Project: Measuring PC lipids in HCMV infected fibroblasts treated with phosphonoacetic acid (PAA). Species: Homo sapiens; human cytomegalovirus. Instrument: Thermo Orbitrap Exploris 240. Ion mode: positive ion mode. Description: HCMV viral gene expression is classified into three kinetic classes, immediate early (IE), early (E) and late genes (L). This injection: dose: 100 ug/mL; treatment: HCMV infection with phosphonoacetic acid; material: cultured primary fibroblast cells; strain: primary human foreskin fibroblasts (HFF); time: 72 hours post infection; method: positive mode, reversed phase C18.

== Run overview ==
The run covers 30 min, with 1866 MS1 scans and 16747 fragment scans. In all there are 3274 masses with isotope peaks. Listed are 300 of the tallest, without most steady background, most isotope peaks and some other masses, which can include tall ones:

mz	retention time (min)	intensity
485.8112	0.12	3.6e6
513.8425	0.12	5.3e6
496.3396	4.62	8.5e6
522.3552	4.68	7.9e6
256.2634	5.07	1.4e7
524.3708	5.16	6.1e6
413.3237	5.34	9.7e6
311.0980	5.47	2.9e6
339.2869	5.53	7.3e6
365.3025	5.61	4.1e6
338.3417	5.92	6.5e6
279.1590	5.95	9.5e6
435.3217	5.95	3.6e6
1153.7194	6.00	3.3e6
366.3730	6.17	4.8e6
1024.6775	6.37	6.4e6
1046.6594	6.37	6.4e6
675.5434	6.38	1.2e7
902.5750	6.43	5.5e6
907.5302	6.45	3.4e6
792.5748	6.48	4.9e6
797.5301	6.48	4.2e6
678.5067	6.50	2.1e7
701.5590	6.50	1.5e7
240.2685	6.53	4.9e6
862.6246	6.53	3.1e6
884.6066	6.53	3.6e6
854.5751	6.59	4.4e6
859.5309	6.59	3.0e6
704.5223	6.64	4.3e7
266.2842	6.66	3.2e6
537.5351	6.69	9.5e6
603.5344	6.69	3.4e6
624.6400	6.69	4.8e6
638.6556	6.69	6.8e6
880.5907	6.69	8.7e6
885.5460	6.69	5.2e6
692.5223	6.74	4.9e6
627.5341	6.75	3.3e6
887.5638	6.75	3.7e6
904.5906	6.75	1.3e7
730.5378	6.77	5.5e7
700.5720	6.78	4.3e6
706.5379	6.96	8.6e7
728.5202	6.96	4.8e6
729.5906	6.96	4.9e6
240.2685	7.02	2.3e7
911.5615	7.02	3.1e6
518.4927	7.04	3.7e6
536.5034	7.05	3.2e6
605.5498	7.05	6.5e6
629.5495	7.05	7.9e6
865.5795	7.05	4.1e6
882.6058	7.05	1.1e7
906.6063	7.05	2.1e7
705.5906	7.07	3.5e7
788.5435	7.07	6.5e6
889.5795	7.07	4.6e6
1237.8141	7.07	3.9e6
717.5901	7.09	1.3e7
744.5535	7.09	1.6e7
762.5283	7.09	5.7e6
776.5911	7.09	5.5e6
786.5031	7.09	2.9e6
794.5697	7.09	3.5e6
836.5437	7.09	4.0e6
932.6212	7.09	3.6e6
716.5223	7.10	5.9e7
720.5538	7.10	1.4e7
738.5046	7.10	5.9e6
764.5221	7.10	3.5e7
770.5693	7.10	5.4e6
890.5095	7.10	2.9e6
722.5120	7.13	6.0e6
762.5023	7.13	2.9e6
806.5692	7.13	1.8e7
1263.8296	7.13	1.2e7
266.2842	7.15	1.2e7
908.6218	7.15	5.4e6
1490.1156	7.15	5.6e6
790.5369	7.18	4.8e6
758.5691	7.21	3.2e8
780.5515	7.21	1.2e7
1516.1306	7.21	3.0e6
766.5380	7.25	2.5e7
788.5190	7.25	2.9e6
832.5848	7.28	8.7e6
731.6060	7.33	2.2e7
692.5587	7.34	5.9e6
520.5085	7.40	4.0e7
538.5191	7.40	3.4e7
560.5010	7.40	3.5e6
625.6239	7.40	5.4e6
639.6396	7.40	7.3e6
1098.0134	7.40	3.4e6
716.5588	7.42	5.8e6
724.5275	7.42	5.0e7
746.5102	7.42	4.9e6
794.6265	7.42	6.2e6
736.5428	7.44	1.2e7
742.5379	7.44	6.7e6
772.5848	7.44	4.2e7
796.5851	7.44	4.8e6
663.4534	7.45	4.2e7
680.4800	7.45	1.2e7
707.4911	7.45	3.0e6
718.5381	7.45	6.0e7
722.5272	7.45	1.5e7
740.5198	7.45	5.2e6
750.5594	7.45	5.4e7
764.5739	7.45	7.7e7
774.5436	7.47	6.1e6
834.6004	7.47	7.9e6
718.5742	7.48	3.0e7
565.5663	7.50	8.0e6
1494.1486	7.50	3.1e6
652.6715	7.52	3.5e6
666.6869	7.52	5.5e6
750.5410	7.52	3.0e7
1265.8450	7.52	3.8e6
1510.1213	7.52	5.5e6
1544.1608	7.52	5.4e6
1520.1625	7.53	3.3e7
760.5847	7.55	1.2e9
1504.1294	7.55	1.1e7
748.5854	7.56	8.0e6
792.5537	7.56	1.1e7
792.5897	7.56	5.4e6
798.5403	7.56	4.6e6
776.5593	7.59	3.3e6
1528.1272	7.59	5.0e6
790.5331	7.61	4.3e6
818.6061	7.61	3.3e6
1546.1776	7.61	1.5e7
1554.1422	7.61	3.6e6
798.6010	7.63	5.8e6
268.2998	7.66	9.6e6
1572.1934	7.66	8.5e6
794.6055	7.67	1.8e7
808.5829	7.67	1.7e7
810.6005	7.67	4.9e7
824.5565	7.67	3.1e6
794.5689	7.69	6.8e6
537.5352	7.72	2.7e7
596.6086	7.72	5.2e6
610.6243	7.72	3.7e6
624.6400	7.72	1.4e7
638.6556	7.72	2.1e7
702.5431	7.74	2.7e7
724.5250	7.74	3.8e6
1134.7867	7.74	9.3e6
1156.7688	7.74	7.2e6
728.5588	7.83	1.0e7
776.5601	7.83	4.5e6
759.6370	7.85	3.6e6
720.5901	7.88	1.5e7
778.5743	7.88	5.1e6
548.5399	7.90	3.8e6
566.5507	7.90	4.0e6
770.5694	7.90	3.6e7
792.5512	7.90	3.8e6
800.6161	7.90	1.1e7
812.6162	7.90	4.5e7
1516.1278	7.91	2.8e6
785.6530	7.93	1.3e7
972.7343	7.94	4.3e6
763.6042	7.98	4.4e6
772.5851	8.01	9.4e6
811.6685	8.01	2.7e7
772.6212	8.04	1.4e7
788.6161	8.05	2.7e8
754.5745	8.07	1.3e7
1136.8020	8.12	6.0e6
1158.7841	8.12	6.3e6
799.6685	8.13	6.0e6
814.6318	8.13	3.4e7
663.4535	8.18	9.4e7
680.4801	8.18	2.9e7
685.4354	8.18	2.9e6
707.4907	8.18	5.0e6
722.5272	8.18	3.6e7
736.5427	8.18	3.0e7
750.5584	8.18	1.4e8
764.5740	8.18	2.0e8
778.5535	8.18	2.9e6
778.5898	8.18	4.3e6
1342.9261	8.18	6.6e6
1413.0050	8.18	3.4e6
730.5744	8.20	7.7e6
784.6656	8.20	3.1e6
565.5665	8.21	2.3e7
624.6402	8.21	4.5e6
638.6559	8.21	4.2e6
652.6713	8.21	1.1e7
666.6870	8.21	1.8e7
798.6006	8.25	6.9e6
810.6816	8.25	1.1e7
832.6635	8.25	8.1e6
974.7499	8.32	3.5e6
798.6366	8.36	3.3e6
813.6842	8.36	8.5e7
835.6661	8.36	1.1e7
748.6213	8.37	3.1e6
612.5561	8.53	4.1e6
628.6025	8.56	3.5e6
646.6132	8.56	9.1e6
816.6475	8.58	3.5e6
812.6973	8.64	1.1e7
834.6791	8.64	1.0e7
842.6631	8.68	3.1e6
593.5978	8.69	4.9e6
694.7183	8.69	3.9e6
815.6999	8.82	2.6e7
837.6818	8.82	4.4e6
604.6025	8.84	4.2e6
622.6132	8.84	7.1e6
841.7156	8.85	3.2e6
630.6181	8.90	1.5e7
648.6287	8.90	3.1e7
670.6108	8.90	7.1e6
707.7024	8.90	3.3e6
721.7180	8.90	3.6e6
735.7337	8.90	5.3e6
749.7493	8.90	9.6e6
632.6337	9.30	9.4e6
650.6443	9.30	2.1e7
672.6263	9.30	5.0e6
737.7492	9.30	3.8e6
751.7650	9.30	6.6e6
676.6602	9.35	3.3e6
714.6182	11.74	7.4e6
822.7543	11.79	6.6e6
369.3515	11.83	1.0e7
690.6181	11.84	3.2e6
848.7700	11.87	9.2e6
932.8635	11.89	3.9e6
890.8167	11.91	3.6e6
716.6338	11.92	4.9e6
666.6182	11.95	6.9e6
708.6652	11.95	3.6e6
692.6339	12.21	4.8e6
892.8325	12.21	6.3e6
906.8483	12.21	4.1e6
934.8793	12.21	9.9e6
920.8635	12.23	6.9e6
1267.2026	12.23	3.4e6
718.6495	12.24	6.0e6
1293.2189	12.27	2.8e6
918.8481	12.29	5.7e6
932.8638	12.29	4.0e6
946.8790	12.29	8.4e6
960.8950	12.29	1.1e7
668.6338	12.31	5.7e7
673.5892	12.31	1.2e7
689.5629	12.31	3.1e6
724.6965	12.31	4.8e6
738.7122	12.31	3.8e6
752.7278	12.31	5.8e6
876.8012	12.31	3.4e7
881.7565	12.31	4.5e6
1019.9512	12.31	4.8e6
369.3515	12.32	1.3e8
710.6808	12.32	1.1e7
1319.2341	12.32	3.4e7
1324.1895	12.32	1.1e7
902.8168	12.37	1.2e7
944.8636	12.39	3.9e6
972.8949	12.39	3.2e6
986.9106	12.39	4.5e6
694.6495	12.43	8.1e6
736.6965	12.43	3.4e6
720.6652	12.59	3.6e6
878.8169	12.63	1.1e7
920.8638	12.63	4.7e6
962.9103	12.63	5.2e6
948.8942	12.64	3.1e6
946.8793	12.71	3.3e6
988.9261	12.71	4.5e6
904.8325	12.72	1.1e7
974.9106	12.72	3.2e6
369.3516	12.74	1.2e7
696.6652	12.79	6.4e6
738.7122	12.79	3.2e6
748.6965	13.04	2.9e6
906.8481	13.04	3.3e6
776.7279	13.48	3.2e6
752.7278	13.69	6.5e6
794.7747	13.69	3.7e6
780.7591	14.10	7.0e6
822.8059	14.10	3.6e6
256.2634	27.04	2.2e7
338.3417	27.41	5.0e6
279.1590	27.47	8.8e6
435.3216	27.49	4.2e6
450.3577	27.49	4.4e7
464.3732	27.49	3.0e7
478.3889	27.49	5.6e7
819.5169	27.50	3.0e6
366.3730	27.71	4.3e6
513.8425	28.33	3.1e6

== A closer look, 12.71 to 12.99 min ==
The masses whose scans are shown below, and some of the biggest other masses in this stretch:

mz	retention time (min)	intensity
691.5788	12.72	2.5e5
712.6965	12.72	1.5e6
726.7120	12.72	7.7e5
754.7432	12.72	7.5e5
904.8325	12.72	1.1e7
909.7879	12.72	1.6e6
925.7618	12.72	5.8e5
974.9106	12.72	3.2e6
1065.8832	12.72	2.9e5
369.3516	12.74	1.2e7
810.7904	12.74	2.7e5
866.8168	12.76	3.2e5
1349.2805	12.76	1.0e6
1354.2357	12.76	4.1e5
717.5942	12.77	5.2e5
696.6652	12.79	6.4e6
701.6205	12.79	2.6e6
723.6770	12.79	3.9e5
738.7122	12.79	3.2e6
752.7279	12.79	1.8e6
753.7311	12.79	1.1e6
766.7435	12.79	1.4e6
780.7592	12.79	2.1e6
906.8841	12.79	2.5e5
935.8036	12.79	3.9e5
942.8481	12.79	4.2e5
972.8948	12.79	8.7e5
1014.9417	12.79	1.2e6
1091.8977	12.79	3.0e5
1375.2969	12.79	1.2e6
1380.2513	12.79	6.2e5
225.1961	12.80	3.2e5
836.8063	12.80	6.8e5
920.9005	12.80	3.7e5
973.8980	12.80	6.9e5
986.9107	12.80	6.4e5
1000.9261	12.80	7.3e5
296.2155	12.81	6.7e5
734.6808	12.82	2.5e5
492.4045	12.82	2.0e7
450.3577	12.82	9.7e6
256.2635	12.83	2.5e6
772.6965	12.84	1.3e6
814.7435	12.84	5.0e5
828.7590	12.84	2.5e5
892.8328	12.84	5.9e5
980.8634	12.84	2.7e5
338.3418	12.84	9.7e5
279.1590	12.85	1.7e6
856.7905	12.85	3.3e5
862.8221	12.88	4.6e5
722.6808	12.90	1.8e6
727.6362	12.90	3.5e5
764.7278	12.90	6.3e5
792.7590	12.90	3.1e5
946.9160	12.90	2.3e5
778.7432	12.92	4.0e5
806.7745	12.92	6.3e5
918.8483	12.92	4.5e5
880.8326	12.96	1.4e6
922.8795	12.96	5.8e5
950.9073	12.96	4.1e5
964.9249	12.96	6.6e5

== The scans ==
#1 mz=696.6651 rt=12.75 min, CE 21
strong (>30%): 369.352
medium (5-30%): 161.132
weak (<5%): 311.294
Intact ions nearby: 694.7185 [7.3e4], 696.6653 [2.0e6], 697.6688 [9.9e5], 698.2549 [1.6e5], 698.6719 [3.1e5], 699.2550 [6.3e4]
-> Level 3: CE 20:1 | C47H82O2 | [M+NH4]+.

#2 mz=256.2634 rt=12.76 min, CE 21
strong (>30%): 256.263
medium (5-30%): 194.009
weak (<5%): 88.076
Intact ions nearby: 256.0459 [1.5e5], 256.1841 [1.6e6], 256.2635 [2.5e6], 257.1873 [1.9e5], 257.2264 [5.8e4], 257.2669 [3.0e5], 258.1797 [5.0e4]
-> Ion formula C16H34NO+; adduct and structure open. May be an in-source fragment.

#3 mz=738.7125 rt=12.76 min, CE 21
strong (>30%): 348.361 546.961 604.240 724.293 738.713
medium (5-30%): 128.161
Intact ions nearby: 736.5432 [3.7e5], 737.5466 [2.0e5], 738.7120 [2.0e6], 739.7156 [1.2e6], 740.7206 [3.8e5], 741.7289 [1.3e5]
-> Tentative composition C50H92NO2+. A better scan would help confirm this.

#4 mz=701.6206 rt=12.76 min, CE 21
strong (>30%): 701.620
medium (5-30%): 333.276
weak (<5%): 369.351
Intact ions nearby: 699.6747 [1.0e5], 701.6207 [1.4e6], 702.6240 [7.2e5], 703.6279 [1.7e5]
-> Elutes with scan 1, and together they fit one molecule, C47H82O2, as [M+NH4]+ there and [M+Na]+ here. Assigned product ions: 369.351 C27H45+, 333.276 C20H38NaO2+. A weak lead: CE 20:1, C47H82O2, [M+Na]+. (p = 0.63)

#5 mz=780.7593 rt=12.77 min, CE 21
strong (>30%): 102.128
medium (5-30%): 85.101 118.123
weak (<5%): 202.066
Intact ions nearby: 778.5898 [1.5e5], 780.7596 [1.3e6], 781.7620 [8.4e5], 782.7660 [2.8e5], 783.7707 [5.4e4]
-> Tentative composition C53H98NO2+. (p = 0.64)

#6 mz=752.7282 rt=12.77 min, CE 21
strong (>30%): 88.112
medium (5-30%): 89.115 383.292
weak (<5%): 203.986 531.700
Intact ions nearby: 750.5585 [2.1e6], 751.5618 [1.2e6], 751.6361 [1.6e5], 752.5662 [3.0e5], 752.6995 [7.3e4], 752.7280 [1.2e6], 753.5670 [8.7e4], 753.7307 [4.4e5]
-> Ion formula C51H94NO2+; adduct and structure open. A better scan would help confirm this. (p = 0.95)

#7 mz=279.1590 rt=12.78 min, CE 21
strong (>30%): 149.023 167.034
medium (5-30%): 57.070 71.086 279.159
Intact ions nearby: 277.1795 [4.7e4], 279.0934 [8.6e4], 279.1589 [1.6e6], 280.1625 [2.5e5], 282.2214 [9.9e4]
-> Fragments: 167.034 C8H7O4+, 149.023 C8H5O3+, 71.086 C5H11+, 57.070 C4H9+. Tentatively MEHP, CCCCC(CC)COC(=O)c1ccccc1C(=O)O (C16H22O4, [M+H]+). (p = 0.67). Likely class: Benzene and substituted derivatives.
Structure candidates for C16H22O4 [M+H]+, most likely first:
- MEHP, CCCCC(CC)COC(=O)c1ccccc1C(=O)O 67%
- Octyl hydrogen phthalate, CCCCCCCCOC(=O)c1ccccc1C(=O)O 4%
- none of these 29%

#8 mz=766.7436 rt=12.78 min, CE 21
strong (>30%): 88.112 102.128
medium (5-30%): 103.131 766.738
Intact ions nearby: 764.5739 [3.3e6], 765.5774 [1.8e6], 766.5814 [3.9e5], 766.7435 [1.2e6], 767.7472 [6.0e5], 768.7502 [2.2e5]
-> Unassigned.

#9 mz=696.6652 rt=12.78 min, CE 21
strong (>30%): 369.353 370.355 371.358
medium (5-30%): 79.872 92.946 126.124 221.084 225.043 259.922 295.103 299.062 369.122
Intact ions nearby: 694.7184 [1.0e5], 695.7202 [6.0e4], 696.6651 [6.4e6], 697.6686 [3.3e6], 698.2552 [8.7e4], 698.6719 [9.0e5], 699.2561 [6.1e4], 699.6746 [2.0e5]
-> Ion formula C47H86NO2+; adduct and structure open. Some main peaks are unassigned, so the spectrum may be mixed.

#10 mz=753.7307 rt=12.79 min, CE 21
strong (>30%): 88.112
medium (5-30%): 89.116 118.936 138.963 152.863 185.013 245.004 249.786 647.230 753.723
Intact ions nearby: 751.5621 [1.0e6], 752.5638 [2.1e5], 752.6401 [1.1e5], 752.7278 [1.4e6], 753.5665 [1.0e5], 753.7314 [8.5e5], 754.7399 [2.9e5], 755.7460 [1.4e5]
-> Ion formula C51H94NO2+; adduct and structure open. What was isolated is the M+1 isotope of that ion.

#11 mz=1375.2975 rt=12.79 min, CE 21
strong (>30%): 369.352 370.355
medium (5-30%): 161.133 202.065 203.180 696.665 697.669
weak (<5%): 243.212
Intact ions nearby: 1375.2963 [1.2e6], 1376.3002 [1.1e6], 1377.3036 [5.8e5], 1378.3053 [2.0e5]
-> Elutes with scan 1, and the two masses fit one molecule, C47H82O2, as [M+NH4]+ there and [2M+NH4]+ here. A weak lead: CE 20:1, C47H82O2, [2M+NH4]+. This ion alone may not settle the call. (p = 0.86)

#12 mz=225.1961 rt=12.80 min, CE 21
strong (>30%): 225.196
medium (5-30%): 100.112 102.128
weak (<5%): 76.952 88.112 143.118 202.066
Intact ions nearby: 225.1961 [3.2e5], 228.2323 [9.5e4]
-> Assigned ions: 102.128 C6H16N+, 100.112 C6H14N+. [M+H]+ of C13H24N2O: Dicyclohexylurea, O=C(NC1CCCCC1)NC1CCCCC1. (p = 0.92). Likely class: Organic carbonic acids and derivatives.
Structure candidates for C13H24N2O [M+H]+, most likely first:
- Dicyclohexylurea, O=C(NC1CCCCC1)NC1CCCCC1 92%
- none of these 8%

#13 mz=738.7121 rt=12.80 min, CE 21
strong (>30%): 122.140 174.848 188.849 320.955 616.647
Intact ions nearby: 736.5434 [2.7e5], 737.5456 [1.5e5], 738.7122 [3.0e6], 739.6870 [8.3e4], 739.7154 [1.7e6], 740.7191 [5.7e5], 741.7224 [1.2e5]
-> Tentative composition C50H92NO2+. A better scan would help confirm this. Some main peaks are unassigned, so the spectrum may be mixed.

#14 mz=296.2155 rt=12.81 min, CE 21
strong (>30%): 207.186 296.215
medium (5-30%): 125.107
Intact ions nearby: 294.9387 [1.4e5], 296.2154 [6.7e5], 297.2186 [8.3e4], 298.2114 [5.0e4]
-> Fragment formulas: 207.186 C13H23N2+, 125.107 C7H13N2+. Best formula C16H29N3S as [M+H]+; not identified further.

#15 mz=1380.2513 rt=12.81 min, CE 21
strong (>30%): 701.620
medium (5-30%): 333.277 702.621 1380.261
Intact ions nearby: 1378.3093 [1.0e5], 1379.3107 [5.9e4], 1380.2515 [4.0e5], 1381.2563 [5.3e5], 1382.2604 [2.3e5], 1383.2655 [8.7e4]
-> Elutes with scan 1, and together they fit one molecule, C47H82O2, as [M+NH4]+ there and [2M+Na]+ here. That would make the ion C94H164NaO4+.

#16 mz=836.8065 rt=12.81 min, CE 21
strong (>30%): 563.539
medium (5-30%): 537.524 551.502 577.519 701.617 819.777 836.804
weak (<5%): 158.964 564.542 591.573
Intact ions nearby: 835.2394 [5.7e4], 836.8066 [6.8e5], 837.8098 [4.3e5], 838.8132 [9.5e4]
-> Tentative composition C53H106NO5+.

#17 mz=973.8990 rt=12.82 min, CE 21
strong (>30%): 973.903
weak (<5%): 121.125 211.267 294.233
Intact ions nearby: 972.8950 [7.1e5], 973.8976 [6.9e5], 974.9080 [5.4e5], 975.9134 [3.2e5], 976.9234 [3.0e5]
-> Tentative composition C62H118NO6+. What was isolated is the M+1 isotope of that ion.

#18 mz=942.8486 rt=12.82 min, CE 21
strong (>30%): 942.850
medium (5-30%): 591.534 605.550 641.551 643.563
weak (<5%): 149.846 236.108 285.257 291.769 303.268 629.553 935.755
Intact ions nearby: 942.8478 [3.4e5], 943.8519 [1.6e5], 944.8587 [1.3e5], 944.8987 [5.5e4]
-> Fragments: 641.551 C42H73O4+, 605.550 C39H73O4+, 591.534 C38H71O4+. Lipid: TG 57:4 (C60H108O6, [M+NH4]+).

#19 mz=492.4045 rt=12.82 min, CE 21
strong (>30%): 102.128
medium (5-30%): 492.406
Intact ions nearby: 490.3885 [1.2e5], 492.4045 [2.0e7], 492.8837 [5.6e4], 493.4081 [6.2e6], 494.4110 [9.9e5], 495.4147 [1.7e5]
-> Tentative composition C30H54NO4+. (p = 0.68)

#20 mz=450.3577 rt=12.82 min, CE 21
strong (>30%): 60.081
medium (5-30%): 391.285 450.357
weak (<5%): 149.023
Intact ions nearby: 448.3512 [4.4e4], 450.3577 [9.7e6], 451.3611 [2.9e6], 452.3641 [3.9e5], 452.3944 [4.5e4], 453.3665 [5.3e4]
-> Peaks explained: 391.285 C24H39O4+, 149.023 C8H5O3+, 60.081 C3H10N+. Ion formula C27H48NO4+; adduct and structure open. (p = 0.97)

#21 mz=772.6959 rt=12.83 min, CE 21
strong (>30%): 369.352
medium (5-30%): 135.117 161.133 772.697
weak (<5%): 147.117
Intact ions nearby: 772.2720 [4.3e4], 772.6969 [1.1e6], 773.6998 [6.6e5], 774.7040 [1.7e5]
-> Assigned ions: 369.352 C27H45+, 161.133 C12H17+. Probably CE 26:5, C53H86O2, as [M+NH4]+. (p = 0.72)

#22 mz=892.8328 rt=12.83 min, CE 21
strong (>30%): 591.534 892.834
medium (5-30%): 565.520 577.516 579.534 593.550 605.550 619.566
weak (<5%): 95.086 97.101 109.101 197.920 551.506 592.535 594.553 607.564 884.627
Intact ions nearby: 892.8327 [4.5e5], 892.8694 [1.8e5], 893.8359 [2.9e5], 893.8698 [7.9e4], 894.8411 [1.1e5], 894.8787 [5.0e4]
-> Assigned product ions: 619.566 C40H75O4+, 593.550 C38H73O4+, 591.534 C38H71O4+. [M+NH4]+ of TG 53:1, C56H106O6 (rule-based lipid annotation).

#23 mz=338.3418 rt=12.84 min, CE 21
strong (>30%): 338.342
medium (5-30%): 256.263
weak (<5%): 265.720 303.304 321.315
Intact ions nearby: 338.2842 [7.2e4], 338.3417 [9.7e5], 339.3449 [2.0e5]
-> Assigned product ions: 321.315 C22H41O+, 303.304 C22H39+, 256.263 C16H34NO+. Ion formula C22H44NO+; adduct and structure open. (p = 0.96)

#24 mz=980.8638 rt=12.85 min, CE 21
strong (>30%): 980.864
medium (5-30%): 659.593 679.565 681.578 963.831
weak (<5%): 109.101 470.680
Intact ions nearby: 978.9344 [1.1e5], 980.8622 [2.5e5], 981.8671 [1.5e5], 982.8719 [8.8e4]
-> Tentative composition C63H114NO6+.

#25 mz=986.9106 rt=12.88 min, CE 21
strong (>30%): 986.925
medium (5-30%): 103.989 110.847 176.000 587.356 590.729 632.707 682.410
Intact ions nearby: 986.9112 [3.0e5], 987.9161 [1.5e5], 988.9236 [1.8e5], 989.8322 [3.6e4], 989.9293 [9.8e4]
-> Tentative composition C63H120NO6+.

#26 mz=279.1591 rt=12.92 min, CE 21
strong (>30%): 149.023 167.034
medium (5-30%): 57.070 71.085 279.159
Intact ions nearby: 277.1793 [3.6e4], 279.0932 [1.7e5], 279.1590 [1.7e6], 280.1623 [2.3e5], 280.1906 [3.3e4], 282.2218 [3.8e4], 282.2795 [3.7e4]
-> Assigned product ions: 167.034 C8H7O4+, 149.023 C8H5O3+, 71.085 C5H11+, 57.070 C4H9+. Tentatively MEHP, CCCCC(CC)COC(=O)c1ccccc1C(=O)O (C16H22O4, [M+H]+). (p = 0.67).
Structure candidates for C16H22O4 [M+H]+, most likely first:
- MEHP, CCCCC(CC)COC(=O)c1ccccc1C(=O)O 67%
- Octyl hydrogen phthalate, CCCCCCCCOC(=O)c1ccccc1C(=O)O 4%
- none of these 29%

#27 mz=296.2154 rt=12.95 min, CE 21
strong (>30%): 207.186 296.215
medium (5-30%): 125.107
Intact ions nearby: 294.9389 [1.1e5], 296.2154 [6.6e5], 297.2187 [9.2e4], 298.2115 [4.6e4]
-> Fragment formulas: 207.186 C13H23N2+, 125.107 C7H13N2+. Tentative composition C16H30N3S+. (p = 0.52)

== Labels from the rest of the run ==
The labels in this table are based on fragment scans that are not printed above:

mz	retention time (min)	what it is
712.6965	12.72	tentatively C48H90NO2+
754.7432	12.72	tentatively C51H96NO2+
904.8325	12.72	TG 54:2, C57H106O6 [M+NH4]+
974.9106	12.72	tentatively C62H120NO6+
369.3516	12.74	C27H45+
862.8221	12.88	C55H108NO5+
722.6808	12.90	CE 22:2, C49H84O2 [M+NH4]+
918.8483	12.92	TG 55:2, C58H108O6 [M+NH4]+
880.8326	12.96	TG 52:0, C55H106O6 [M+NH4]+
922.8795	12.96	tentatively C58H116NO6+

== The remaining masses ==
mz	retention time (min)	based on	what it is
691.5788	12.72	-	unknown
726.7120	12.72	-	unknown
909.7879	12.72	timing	probably [M+Na]+ of the molecule that gives 904.8325 (TG 54:2)
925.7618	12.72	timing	probably [M+K]+ of the molecule that gives 904.8325 (TG 54:2)
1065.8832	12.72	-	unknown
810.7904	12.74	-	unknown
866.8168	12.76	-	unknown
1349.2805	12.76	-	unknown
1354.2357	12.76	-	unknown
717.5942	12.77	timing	probably [M+K]+ of the molecule that gives 696.6652 (CE 20:1)
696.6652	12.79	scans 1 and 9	CE 20:1, C47H82O2 [M+NH4]+
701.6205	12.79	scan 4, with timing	probably [M+Na]+ of the molecule that gives 696.6652 (CE 20:1)
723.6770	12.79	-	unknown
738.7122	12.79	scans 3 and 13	tentatively C50H92NO2+
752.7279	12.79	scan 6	probably C51H94NO2+
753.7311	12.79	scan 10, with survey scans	probably an isotope peak of 752.7279
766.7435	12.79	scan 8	unknown
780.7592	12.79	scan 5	tentatively C53H98NO2+
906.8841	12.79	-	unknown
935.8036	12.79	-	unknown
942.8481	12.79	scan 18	TG 57:4, C60H108O6 [M+NH4]+
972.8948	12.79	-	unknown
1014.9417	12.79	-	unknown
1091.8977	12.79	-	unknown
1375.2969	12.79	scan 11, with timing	probably [2M+NH4]+ of the molecule that gives 696.6652 (CE 20:1)
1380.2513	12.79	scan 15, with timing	probably [2M+Na]+ of the molecule that gives 696.6652 (CE 20:1)
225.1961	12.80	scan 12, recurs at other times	Dicyclohexylurea, C13H24N2O [M+H]+, usually a lab contaminant (perhaps background, or a peak's tail)
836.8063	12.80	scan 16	tentatively C53H106NO5+
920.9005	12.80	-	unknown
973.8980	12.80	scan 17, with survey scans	probably an isotope peak of 972.8948
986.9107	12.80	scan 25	tentatively C63H120NO6+
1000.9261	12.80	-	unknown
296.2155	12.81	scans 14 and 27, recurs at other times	probably C16H29N3S [M+H]+ (perhaps background, or a peak's tail)
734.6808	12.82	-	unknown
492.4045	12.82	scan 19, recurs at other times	tentatively C30H54NO4+ (perhaps background, or a peak's tail)
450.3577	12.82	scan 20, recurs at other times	C27H48NO4+ (perhaps background, or a peak's tail)
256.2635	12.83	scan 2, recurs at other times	probably C16H34NO+ (perhaps background, or a peak's tail)
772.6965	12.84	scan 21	likely CE 26:5, C53H86O2 [M+NH4]+
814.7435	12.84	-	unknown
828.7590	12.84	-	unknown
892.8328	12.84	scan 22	TG 53:1, C56H106O6 [M+NH4]+
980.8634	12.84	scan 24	tentatively C63H114NO6+
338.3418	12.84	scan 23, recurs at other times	C22H44NO+ (perhaps background, or a peak's tail)
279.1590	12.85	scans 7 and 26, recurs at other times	tentatively MEHP, C16H22O4 [M+H]+, usually a lab contaminant (perhaps background, or a peak's tail)
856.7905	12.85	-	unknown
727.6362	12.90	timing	probably [M+Na]+ of the molecule that gives 722.6808 (CE 22:2)
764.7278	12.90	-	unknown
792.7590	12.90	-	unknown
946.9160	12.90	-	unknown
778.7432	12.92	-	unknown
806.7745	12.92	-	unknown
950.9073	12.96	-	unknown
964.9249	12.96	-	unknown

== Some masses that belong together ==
- At 12.72 min, 3 masses probably come from one molecule, TG 54:2 (C57H106O6): 904.8325 [M+NH4]+, 909.7879 [M+Na]+ and 925.7618 [M+K]+.
- At 12.79 min, 5 masses probably come from one molecule, CE 20:1 (C47H82O2): 696.6652 [M+NH4]+, 701.6205 [M+Na]+, 717.5942 [M+K]+, 1380.2513 [2M+Na]+ and 1375.2969 [2M+NH4]+.
- At 12.90 min, 2 masses probably come from one molecule, CE 22:2 (C49H84O2): 722.6808 [M+NH4]+ and 727.6362 [M+Na]+.